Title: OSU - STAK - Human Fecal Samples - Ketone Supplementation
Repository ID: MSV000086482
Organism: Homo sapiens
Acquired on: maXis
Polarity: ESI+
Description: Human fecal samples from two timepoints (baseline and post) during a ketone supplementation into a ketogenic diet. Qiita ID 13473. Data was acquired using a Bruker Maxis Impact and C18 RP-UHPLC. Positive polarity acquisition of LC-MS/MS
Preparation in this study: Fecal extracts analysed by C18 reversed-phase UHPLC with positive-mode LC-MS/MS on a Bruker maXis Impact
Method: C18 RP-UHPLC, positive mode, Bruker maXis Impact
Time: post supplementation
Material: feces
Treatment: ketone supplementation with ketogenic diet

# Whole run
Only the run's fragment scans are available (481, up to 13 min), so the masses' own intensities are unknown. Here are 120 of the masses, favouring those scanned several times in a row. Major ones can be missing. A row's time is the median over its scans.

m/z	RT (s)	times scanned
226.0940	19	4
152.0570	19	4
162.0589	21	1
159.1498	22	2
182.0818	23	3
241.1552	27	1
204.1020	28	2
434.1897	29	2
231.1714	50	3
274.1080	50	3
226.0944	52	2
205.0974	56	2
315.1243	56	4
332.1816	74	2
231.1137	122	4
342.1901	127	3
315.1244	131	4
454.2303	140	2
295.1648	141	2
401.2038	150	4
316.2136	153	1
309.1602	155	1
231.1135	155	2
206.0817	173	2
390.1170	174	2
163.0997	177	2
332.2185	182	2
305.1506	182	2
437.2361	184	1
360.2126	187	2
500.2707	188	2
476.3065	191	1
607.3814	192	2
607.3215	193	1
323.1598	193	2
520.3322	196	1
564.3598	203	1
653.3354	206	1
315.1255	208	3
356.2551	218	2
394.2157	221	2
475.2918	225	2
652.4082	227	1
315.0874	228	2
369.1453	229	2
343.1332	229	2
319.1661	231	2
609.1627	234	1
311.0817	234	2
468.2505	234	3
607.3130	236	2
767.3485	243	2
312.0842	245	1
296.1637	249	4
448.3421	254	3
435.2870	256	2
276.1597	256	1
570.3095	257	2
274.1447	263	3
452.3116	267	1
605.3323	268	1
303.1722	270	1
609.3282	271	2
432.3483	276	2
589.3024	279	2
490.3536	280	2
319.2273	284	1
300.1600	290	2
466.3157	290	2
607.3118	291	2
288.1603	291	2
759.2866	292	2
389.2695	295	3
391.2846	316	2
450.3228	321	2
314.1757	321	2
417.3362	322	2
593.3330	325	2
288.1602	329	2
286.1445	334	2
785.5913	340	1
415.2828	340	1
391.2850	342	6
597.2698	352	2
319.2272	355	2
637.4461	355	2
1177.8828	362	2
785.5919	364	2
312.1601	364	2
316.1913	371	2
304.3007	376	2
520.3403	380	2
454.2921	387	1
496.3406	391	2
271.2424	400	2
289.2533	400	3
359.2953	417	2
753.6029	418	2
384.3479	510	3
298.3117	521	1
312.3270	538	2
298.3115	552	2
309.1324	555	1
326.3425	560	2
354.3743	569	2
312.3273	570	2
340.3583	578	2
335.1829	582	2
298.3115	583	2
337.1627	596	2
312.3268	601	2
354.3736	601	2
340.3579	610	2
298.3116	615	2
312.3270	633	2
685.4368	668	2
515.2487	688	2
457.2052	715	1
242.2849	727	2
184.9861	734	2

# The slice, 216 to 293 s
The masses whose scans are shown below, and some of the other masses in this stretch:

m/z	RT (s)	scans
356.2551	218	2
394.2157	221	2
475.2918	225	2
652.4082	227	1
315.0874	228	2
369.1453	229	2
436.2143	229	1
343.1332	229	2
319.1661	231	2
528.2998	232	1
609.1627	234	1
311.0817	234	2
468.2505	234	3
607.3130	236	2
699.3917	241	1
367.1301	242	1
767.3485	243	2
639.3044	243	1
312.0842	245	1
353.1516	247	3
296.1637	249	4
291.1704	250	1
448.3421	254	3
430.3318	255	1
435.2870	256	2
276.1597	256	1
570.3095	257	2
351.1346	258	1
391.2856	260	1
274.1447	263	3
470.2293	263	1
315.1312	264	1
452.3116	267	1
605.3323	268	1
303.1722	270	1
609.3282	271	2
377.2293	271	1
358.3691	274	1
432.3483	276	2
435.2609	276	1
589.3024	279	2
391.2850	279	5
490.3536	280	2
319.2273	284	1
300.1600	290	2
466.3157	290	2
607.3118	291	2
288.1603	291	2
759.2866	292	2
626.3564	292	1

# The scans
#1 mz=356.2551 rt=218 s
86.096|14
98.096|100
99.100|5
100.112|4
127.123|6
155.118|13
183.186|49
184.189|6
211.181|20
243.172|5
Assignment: Best ion formula, uncertain: C18H34N3O4+. (p = 0.70).
Peaks: 243.172 = C12H23N2O3+; 211.181 = C12H23N2O+; 183.186 = C11H23N2+; 155.118 = C8H15N2O+; 127.123 = C7H15N2+; 100.112 = C6H14N+; 98.096 = C6H12N+; 86.096 = C5H12N+

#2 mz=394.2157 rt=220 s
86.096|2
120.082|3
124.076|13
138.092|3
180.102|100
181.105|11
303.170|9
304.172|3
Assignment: Tentative formulas, best first: C20H32N3O3S+, score 0.09.

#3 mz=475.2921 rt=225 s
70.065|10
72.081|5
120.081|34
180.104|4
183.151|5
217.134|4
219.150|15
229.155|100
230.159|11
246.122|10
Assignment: Composition C25H39N4O5+; not identified further. (p = 1.00).
Peaks: 246.122 = C13H16N3O2+; 229.155 = C11H21N2O3+; 219.150 = C13H19N2O+; 217.134 = C13H17N2O+; 120.081 = C8H10N+; 72.081 = C4H10N+; 70.065 = C4H8N+

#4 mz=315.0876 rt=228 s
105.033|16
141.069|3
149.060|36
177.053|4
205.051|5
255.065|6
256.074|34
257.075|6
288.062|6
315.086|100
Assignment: Best ion formula, uncertain: C17H15O6+. (p = 0.87).
Candidates for C17H14O6 [M+H]+, with the chance of each: O=C1CC2c3cc(O)c(O)cc3C(c3ccc(O)c(O)c3)C2O1 (0.06); 6,6-bis(3,4-dihydroxyphenyl)-2H-pyran-5-one, O=C1C=CCOC1(c1ccc(O)c(O)c1)c1ccc(O)c(O)c1 (0.04); other (0.90)
Peaks: 315.086 = C17H15O6+ (precursor); 288.062 = C15H12O6+•; 256.074 = C15H12O4+•; 255.065 = C15H11O4+ (C2H4O2 lost); 149.060 = C9H9O2+; 105.033 = C7H5O+

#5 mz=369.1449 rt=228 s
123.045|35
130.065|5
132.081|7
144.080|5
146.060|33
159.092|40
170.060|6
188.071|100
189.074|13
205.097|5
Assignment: C20H21N2O5+; most likely C20H20N2O5 as [M+H]+. No structure assigned. (p = 1.00).
Candidates for C20H20N2O5 [M+H]+, with the chance of each: O=C(CCc1ccc(O)c(O)c1)NC(Cc1c[nH]c2ccccc12)C(=O)O (in silico) (0.20); other (0.80)
Peaks: 205.097 = C11H13N2O2+; 188.071 = C11H10NO2+; 170.060 = C11H8NO+; 159.092 = C10H11N2+; 146.060 = C9H8NO+; 144.080 = C10H10N+; 132.081 = C9H10N+; 130.065 = C9H8N+; 123.045 = C7H7O2+

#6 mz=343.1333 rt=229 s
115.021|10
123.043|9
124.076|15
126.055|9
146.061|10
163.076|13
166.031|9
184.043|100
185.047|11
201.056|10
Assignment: C15H23N2O5S+; most likely C15H22N2O5S as [M+H]+. No structure assigned. (p = 0.80).
Peaks: 201.056 = C12H9O3+; 184.043 = C8H10NO2S+; 166.031 = C8H8NOS+; 163.076 = C10H11O2+; 126.055 = C6H8NO2+; 124.076 = C7H10NO+; 123.043 = C7H7O2+; 115.021 = C5H7OS+

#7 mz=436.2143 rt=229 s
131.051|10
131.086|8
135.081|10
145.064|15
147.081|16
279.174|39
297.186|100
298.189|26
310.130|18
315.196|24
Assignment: Best ion formula, uncertain: C23H34NO5S+. (p = 0.69).
Peaks: 315.196 = C20H27O3+; 297.186 = C20H25O2+; 279.174 = C20H23O+; 147.081 = C10H11O+; 145.064 = C10H9O+; 135.081 = C9H11O+; 131.086 = C10H11+

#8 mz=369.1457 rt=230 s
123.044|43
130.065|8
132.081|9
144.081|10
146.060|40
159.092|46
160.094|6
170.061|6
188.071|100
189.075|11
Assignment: C20H21N2O5+; most likely C20H20N2O5 as [M+H]+. No structure assigned. (p = 1.00).
Candidates for C20H20N2O5 [M+H]+, with the chance of each: O=C(CCc1ccc(O)c(O)c1)NC(Cc1c[nH]c2ccccc12)C(=O)O (in silico) (0.20); other (0.80)
Peaks: 188.071 = C11H10NO2+; 170.061 = C11H8NO+; 159.092 = C10H11N2+; 146.060 = C9H8NO+; 144.081 = C10H10N+; 132.081 = C9H10N+; 130.065 = C9H8N+; 123.044 = C7H7O2+

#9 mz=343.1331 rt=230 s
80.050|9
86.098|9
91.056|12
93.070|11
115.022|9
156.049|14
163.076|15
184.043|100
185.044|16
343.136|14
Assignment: C15H23N2O5S+; most likely C15H22N2O5S as [M+H]+. No structure assigned. (p = 0.76).
Peaks: 343.136 = C15H23N2O5S+ (precursor); 184.043 = C8H10NO2S+; 163.076 = C10H11O2+; 115.022 = C5H7OS+; 93.070 = C7H9+; 80.050 = C5H6N+

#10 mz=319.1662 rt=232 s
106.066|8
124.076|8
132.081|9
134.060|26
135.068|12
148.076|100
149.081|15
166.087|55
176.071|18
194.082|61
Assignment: C17H23N2O4+; most likely C17H22N2O4 as [M+H]+. No structure assigned. (p = 0.87).
Peaks: 194.082 = C10H12NO3+; 176.071 = C10H10NO2+; 166.087 = C9H12NO2+; 148.076 = C9H10NO+; 135.068 = C8H9NO+•; 134.060 = C8H8NO+; 132.081 = C9H10N+; 124.076 = C7H10NO+; 106.066 = C7H8N+

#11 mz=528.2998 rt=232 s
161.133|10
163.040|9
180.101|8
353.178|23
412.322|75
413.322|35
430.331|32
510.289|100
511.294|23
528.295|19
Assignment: C27H46NO7S+; most likely C27H45NO7S as [M+H]+. No structure assigned. (p = 0.92). Likely class: Steroids and steroid derivatives.
Peaks: 528.295 = C27H46NO7S+ (precursor); 510.289 = C27H44NO6S+ (H2O lost); 430.331 = C27H44NO3+ (H2O4S lost); 412.322 = C24H46NO2S+; 353.178 = C19H29O4S+; 180.101 = C10H14NO2+; 163.040 = C9H7O3+; 161.133 = C12H17+

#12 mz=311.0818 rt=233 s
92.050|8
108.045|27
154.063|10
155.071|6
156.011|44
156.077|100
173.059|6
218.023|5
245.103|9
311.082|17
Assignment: [M+H]+ of C12H14N4O4S, probably Sulfadimethoxine, COc1cc(NS(=O)(=O)c2ccc(N)cc2)nc(OC)n1. (p = 0.79). Likely class: Benzene and substituted derivatives.
Candidates for C12H14N4O4S [M+H]+, with the chance of each: Sulfadimethoxine, COc1cc(NS(=O)(=O)c2ccc(N)cc2)nc(OC)n1 (0.79); sulphamoprine, COc1cc(OC)nc(NS(=O)(=O)c2ccc(N)cc2)n1 (0.09); Sulfadoxine, COc1ncnc(NS(=O)(=O)c2ccc(N)cc2)c1OC (0.05); other (0.07)
Peaks: 311.082 = C12H15N4O4S+ (precursor); 245.103 = C12H13N4O2+ (H2O2S lost); 218.023 = C6H8N3O4S+ (*S(=O)(=O)Nc1cc(OC)nc(OC)n1); 156.077 = C6H10N3O2+ (*Nc1cc(OC)nc(OC)n1); 156.011 = C6H6NO2S+ (*S(=O)(=O)c1ccc(N)cc1); 155.071 = C8H11O3+; 154.063 = C8H10O3+•; 108.045 = C6H6NO+; 92.050 = C6H6N+ (*c1ccc(N)cc1)

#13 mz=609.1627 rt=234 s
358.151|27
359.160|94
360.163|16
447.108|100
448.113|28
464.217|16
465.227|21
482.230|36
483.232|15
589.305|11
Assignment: Best ion formula, uncertain: C31H29O13+. Much of the strong signal is not assigned to this ion.

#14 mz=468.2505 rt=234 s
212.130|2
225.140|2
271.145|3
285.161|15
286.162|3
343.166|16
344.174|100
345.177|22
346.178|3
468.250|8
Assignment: Composition C26H34N3O5+; not identified further. May be an in-source fragment. (p = 0.93).
Peaks: 468.250 = C26H34N3O5+ (precursor); 344.174 = C19H24N2O4+•; 343.166 = C19H23N2O4+; 285.161 = C17H21N2O2+

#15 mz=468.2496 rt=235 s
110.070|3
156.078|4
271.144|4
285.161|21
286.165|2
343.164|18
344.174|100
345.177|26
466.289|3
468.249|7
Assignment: Composition C26H34N3O5+; not identified further. May be an in-source fragment. (p = 0.90).
Peaks: 468.249 = C26H34N3O5+ (precursor); 344.174 = C19H24N2O4+•; 343.164 = C19H23N2O4+; 285.161 = C17H21N2O2+

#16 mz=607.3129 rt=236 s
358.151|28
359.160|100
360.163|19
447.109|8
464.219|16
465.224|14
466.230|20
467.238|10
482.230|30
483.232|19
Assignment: C33H43N4O7+; most likely C33H42N4O7 as [M+H]+. No structure assigned. (p = 0.90).
Peaks: 465.224 = C26H31N3O5+•; 464.219 = C26H30N3O5+; 359.160 = C19H23N2O5+; 358.151 = C19H22N2O5+•

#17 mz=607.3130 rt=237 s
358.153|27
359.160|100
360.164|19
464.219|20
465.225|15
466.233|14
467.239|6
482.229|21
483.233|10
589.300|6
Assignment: C33H43N4O7+; most likely C33H42N4O7 as [M+H]+. No structure assigned. (p = 0.92).
Peaks: 589.300 = C33H41N4O6+ (H2O lost); 482.229 = C26H32N3O6+; 466.233 = C26H32N3O5+; 465.225 = C28H33O6+; 359.160 = C19H23N2O5+; 358.153 = C19H22N2O5+•

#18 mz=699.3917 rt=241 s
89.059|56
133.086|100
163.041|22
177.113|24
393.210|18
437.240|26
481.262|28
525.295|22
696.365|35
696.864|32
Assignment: Fragments with one fitting formula: 89.059 C4H9O2+.

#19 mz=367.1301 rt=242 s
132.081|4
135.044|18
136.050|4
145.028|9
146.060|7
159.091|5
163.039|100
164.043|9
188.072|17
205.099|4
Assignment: C20H18N2O5, [M+H]+: N-Caffeoyltryptophan or an isomer (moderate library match). O=C(C=Cc1ccc(O)c(O)c1)NC(Cc1c[nH]c2ccccc12)C(=O)O.
Peaks: 188.072 = C11H10NO2+; 163.039 = C9H7O3+; 159.091 = C10H11N2+; 146.060 = C9H8NO+; 145.028 = C9H5O2+; 135.044 = C8H7O2+; 132.081 = C9H10N+

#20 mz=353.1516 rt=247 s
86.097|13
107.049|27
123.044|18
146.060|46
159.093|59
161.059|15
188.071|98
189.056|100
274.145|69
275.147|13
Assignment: Fragments with one fitting formula: 86.097 C5H12N+.

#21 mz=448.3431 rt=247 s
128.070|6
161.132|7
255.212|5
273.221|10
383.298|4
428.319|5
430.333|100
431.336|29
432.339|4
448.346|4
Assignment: Composition C27H46NO4+; not identified further. (p = 1.00). Likely class: Steroids and steroid derivatives.
Peaks: 448.346 = C27H46NO4+ (precursor); 430.333 = C27H44NO3+ (H2O lost); 273.221 = C19H29O+; 255.212 = C19H27+; 161.132 = C12H17+; 128.070 = C6H10NO2+

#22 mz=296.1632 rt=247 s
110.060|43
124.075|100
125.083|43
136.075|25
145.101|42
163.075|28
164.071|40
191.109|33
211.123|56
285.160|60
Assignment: Fragments with one fitting formula: 145.101 C11H13+.

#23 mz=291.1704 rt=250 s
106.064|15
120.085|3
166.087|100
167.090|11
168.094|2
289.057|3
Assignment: Best ion formula, uncertain: C16H23N2O3+. (p = 0.64).
Peaks: 166.087 = C9H12NO2+; 106.064 = C7H8N+

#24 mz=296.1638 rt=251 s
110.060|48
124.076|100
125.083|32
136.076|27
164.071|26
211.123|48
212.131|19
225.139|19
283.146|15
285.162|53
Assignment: Fragments with one fitting formula: 136.076 C8H10NO+, 110.060 C6H8NO+.

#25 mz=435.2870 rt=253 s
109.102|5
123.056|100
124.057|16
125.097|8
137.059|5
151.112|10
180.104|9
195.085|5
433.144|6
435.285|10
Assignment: Fragments with one fitting formula: 151.112 C10H15O+, 125.097 C8H13O+, 109.102 C8H13+.

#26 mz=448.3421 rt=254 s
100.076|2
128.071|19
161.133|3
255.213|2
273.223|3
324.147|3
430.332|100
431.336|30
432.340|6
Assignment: Composition C27H46NO4+; not identified further. (p = 1.00). Likely class: Steroids and steroid derivatives.
Peaks: 430.332 = C27H44NO3+ (H2O lost); 128.071 = C6H10NO2+

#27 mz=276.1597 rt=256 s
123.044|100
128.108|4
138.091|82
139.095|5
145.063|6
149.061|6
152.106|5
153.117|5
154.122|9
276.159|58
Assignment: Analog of Piperanine (O=C(C=CCCc1ccc2c(c1)OCO2)N1CCCCC1); mass difference -12.0000, -C. So [M+H]+ of C16H21NO3. Treat the relationship as a lead only.
Peaks: 276.159 = C16H22NO3+ (precursor); 154.122 = C9H16NO+; 152.106 = C9H14NO+; 149.061 = C9H9O2+; 138.091 = C8H12NO+; 123.044 = C7H7O2+

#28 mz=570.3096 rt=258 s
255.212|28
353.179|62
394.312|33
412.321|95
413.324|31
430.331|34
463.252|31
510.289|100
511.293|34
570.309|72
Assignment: C29H48NO8S+; most likely C29H47NO8S as [M+H]+. No structure assigned. (p = 0.93). Likely class: Steroids and steroid derivatives.
Peaks: 570.309 = C29H48NO8S+ (precursor); 510.289 = C27H44NO6S+ (C2H4O2 lost); 463.252 = C26H39O5S+; 430.331 = C27H44NO3+; 412.321 = C27H42NO2+; 353.179 = C19H29O4S+; 255.212 = C19H27+

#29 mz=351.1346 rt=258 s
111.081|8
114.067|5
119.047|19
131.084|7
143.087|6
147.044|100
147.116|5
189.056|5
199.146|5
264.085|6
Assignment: C20H19N2O4+; most likely C20H18N2O4 as [M+H]+. No structure assigned. (p = 0.86).
Candidates for C20H18N2O4 [M+H]+, with the chance of each: O=C(C=Cc1ccc(O)cc1)NC(Cc1c[nH]c2ccccc12)C(=O)O (0.22); other (0.78)
Peaks: 147.044 = C9H7O2+; 111.081 = C7H11O+

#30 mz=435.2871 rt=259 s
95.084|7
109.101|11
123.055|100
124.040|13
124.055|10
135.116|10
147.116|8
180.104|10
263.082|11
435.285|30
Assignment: Best ion formula, uncertain: C27H40NaO3+. This ion alone may not settle the call. Much of the strong signal is not assigned to this ion.

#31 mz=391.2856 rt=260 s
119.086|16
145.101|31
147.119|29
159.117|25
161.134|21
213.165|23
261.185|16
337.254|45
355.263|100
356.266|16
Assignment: [M+H-H2O]+, C24H40O5, CC(CCC(=O)O)C1CCC2C3C(O)CC4CC(O)CCC4(C)C3CC(O)C12C, cholic acid [level 2] The isomer Muricholic acid (CC(CCC(=O)O)C1CCC2C3C(O)C(O)C4CC(O)CCC4(C)C3CCC12C) fits about as well. Belongs to Steroids and steroid derivatives.
Peaks: 355.263 = C24H35O2+ (2 H2O lost); 337.254 = C24H33O+ (3 H2O lost); 261.185 = C17H25O2+; 213.165 = C16H21+; 159.117 = C12H15+; 145.101 = C11H13+; 119.086 = C9H11+

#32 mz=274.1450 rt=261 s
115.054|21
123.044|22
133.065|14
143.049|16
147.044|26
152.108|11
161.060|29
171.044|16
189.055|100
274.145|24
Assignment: [M+H]+ of C16H19NO3; best candidate, uncertain: O=C(C=CC=Cc1ccc(O)c(O)c1)N1CCCCC1. (p = 0.65).
Candidates for C16H19NO3 [M+H]+, with the chance of each: O=C(C=CC=Cc1ccc(O)c(O)c1)N1CCCCC1 (0.65); O=C(C=CC=Cc1cccc(O)c1O)N1CCCCC1 (in silico) (0.03); other (0.32)
Peaks: 274.145 = C16H20NO3+ (precursor); 189.055 = C11H9O3+ (C5H11N lost); 171.044 = C11H7O2+; 161.060 = C10H9O2+; 152.108 = C9H14NO+; 147.044 = C9H7O2+; 143.049 = C10H7O+; 133.065 = C9H9O+; 123.044 = C7H7O2+; 115.054 = C9H7+

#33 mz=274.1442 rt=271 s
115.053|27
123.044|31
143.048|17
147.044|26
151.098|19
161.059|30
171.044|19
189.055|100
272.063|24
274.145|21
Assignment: Composition C16H20NO3+; not identified further. (p = 1.00).
Peaks: 274.145 = C16H20NO3+ (precursor); 189.055 = C11H9O3+ (C5H11N lost); 171.044 = C11H7O2+; 161.059 = C10H9O2+; 147.044 = C9H7O2+; 143.048 = C10H7O+; 123.044 = C7H7O2+; 115.053 = C9H7+

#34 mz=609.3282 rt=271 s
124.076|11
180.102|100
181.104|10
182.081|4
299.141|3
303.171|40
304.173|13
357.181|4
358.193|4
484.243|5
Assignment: C33H45N4O7+; most likely C33H44N4O7 as [M+H]+. No structure assigned. (p = 0.84). Likely class: Tetrapyrroles and derivatives.
Peaks: 484.243 = C26H34N3O6+; 303.171 = C17H23N2O3+; 182.081 = C9H12NO3+; 180.102 = C10H14NO2+; 124.076 = C7H10NO+

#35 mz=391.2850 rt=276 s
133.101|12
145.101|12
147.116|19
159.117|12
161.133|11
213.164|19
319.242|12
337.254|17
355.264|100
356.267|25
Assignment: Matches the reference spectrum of cholic acid. Formula C24H40O5, ion [M+H-H2O]+, structure CC(CCC(=O)O)C1CCC2C3C(O)CC4CC(O)CCC4(C)C3CC(O)C12C. Stereochemistry is not determined.
Peaks: 355.264 = C24H35O2+ (2 H2O lost); 337.254 = C24H33O+ (3 H2O lost); 319.242 = C24H31+; 213.164 = C16H21+; 161.133 = C12H17+; 159.117 = C12H15+; 147.116 = C11H15+; 145.101 = C11H13+; 133.101 = C10H13+

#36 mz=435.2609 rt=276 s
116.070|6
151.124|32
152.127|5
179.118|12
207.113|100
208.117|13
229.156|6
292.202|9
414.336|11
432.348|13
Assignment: Fragments with one fitting formula: 151.124 C9H15N2+, 116.070 C5H10NO2+.

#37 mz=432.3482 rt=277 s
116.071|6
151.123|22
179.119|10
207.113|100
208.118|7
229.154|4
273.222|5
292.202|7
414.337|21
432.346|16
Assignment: Composition C27H46NO3+; not identified further. A better scan would help confirm this. Much of the strong signal is not assigned to this ion.

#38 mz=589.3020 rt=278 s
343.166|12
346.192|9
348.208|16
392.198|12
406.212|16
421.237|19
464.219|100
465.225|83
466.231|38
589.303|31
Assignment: C33H41N4O6+; most likely C33H40N4O6 as [M+H]+. No structure assigned. (p = 0.87). Likely class: Tetrapyrroles and derivatives.
Candidates for C33H40N4O6 [M+H]+, with the chance of each: CC=C1C(=CC2=NC(=Cc3[nH]c(CC4NC(=O)C(CC)=C4C)c(C)c3CCC(=O)O)C(CCC(=O)O)=C2C)NC(=O)C1C (in silico) (0.13); other (0.87)
Peaks: 589.303 = C33H41N4O6+ (precursor); 466.231 = C26H32N3O5+; 465.225 = C28H33O6+; 464.219 = C26H30N3O5+; 406.212 = C24H28N3O3+; 392.198 = C23H26N3O3+; 348.208 = C22H26N3O+; 346.192 = C22H24N3O+; 343.166 = C19H23N2O4+

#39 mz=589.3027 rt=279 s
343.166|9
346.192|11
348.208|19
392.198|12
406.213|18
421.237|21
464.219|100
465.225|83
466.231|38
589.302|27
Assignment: C33H41N4O6+; most likely C33H40N4O6 as [M+H]+. No structure assigned. (p = 0.87). Likely class: Tetrapyrroles and derivatives.
Candidates for C33H40N4O6 [M+H]+, with the chance of each: CC=C1C(=CC2=NC(=Cc3[nH]c(CC4NC(=O)C(CC)=C4C)c(C)c3CCC(=O)O)C(CCC(=O)O)=C2C)NC(=O)C1C (in silico) (0.13); other (0.87)
Peaks: 589.302 = C33H41N4O6+ (precursor); 465.225 = C28H33O6+; 464.219 = C26H30N3O5+; 406.213 = C24H28N3O3+; 392.198 = C23H26N3O3+; 346.192 = C22H24N3O+; 343.166 = C19H23N2O4+

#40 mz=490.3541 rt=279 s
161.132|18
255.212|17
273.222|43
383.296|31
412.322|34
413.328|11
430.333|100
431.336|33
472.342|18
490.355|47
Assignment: C29H48NO5+; most likely C29H47NO5 as [M+H]+. No structure assigned. (p = 0.94). Likely class: Steroids and steroid derivatives.
Candidates for C29H47NO5 [M+H]+, with the chance of each: CC(=O)OC1CC(CO)CNC12OC1CC3C4CCC5CC(O)CCC5(C)C4CCC3(C)C1C2C (in silico) (0.15); CC(=O)OC1CCC2(C)C(CCC3C2CCC2(C)C3CC3OC4(NCC(CO)CC4O)C(C)C32)C1 (in silico) (0.03); other (0.82)
Peaks: 490.355 = C29H48NO5+ (precursor); 472.342 = C29H46NO4+ (H2O lost); 430.333 = C27H44NO3+ (C2H4O2 lost); 412.322 = C27H42NO2+ (C2H6O3 lost); 383.296 = C26H39O2+; 273.222 = C19H29O+; 255.212 = C19H27+; 161.132 = C12H17+

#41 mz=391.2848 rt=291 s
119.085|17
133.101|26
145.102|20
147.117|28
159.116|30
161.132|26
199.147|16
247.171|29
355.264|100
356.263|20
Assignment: C24H39O4+; most likely C24H38O4 as [M+H]+. No structure assigned. (p = 0.78). Likely class: Steroids and steroid derivatives.
Candidates, with the chance of each: CC(CCC(=O)O)C1CCC2C3CC(=O)C4CC(O)CCC4(C)C3CCC12C as [M+H]+ (0.16); 3beta,7beta-Dihydroxychol-5-en-24-oic Acid, CC(CCC(=O)O)C1CCC2C3C(O)C=C4CC(O)CCC4(C)C3CCC12C as [M+H]+ (0.06); Muricholic acid, CC(CCC(=O)O)C1CCC2C3C(O)C(O)C4CC(O)CCC4(C)C3CCC12C as [M+H-H2O]+ (0.04); 12alpha-hydroxy-3-oxo-5beta-cholan-24-oate, CC(CCC(=O)O)C1CCC2C3CCC4CC(=O)CCC4(C)C3CC(O)C12C as [M+H]+ (0.04); other (0.70)
Peaks: 355.264 = C24H35O2+ (2 H2O lost); 247.171 = C16H23O2+; 199.147 = C15H19+; 161.132 = C12H17+; 159.116 = C12H15+; 147.117 = C11H15+; 145.102 = C11H13+; 133.101 = C10H13+; 119.085 = C9H11+

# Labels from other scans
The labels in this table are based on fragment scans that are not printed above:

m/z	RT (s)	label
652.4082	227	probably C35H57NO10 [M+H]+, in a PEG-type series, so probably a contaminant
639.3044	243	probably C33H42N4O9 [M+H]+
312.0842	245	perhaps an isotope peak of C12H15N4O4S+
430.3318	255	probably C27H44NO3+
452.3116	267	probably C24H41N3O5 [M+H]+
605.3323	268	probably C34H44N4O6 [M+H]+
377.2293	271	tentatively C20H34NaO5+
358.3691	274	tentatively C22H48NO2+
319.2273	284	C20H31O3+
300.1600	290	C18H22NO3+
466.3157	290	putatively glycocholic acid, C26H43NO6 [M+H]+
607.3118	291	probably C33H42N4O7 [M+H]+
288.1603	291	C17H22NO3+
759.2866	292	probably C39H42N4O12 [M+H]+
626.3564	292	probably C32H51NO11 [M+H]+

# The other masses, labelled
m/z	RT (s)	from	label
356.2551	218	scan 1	tentatively C18H34N3O4+
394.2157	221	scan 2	unlabelled
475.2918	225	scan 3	C25H39N4O5+
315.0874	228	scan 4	tentatively C17H15O6+
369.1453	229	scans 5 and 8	probably C20H20N2O5 [M+H]+
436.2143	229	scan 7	tentatively C23H34NO5S+
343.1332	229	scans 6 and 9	probably C15H22N2O5S [M+H]+
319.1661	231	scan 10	probably C17H22N2O4 [M+H]+
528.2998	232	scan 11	probably C27H45NO7S [M+H]+
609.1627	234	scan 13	tentatively C31H29O13+ (the spectrum may be mixed)
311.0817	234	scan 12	likely Sulfadimethoxine, C12H14N4O4S [M+H]+, often an added standard
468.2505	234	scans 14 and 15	probably C26H34N3O5+
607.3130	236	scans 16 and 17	probably C33H42N4O7 [M+H]+
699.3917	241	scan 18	unlabelled
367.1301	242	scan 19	tentatively N-Caffeoyltryptophan or an isomer, C20H18N2O5 [M+H]+
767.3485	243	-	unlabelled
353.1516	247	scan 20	unlabelled
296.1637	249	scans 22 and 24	unlabelled
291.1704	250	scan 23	tentatively C16H23N2O3+
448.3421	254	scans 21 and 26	C27H46NO4+
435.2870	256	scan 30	tentatively C27H40NaO3+ (the spectrum may be mixed)
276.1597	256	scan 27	probably C16H21NO3 [M+H]+
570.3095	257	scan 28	probably C29H47NO8S [M+H]+
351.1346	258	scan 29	probably C20H18N2O4 [M+H]+
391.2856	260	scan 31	putatively cholic acid or an isomer, C24H40O5 [M+H-H2O]+
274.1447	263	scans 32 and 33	tentatively O=C(C=CC=Cc1ccc(O)c(O)c1)N1CCCCC1, C16H19NO3 [M+H]+
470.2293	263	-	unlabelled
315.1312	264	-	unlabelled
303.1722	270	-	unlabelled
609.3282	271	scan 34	probably C33H44N4O7 [M+H]+
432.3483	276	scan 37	probably C27H46NO3+ (the spectrum may be mixed)
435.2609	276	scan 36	unlabelled
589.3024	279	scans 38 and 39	probably C33H40N4O6 [M+H]+
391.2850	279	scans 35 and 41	putatively cholic acid, C24H40O5 [M+H-H2O]+
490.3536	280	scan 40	probably C29H47NO5 [M+H]+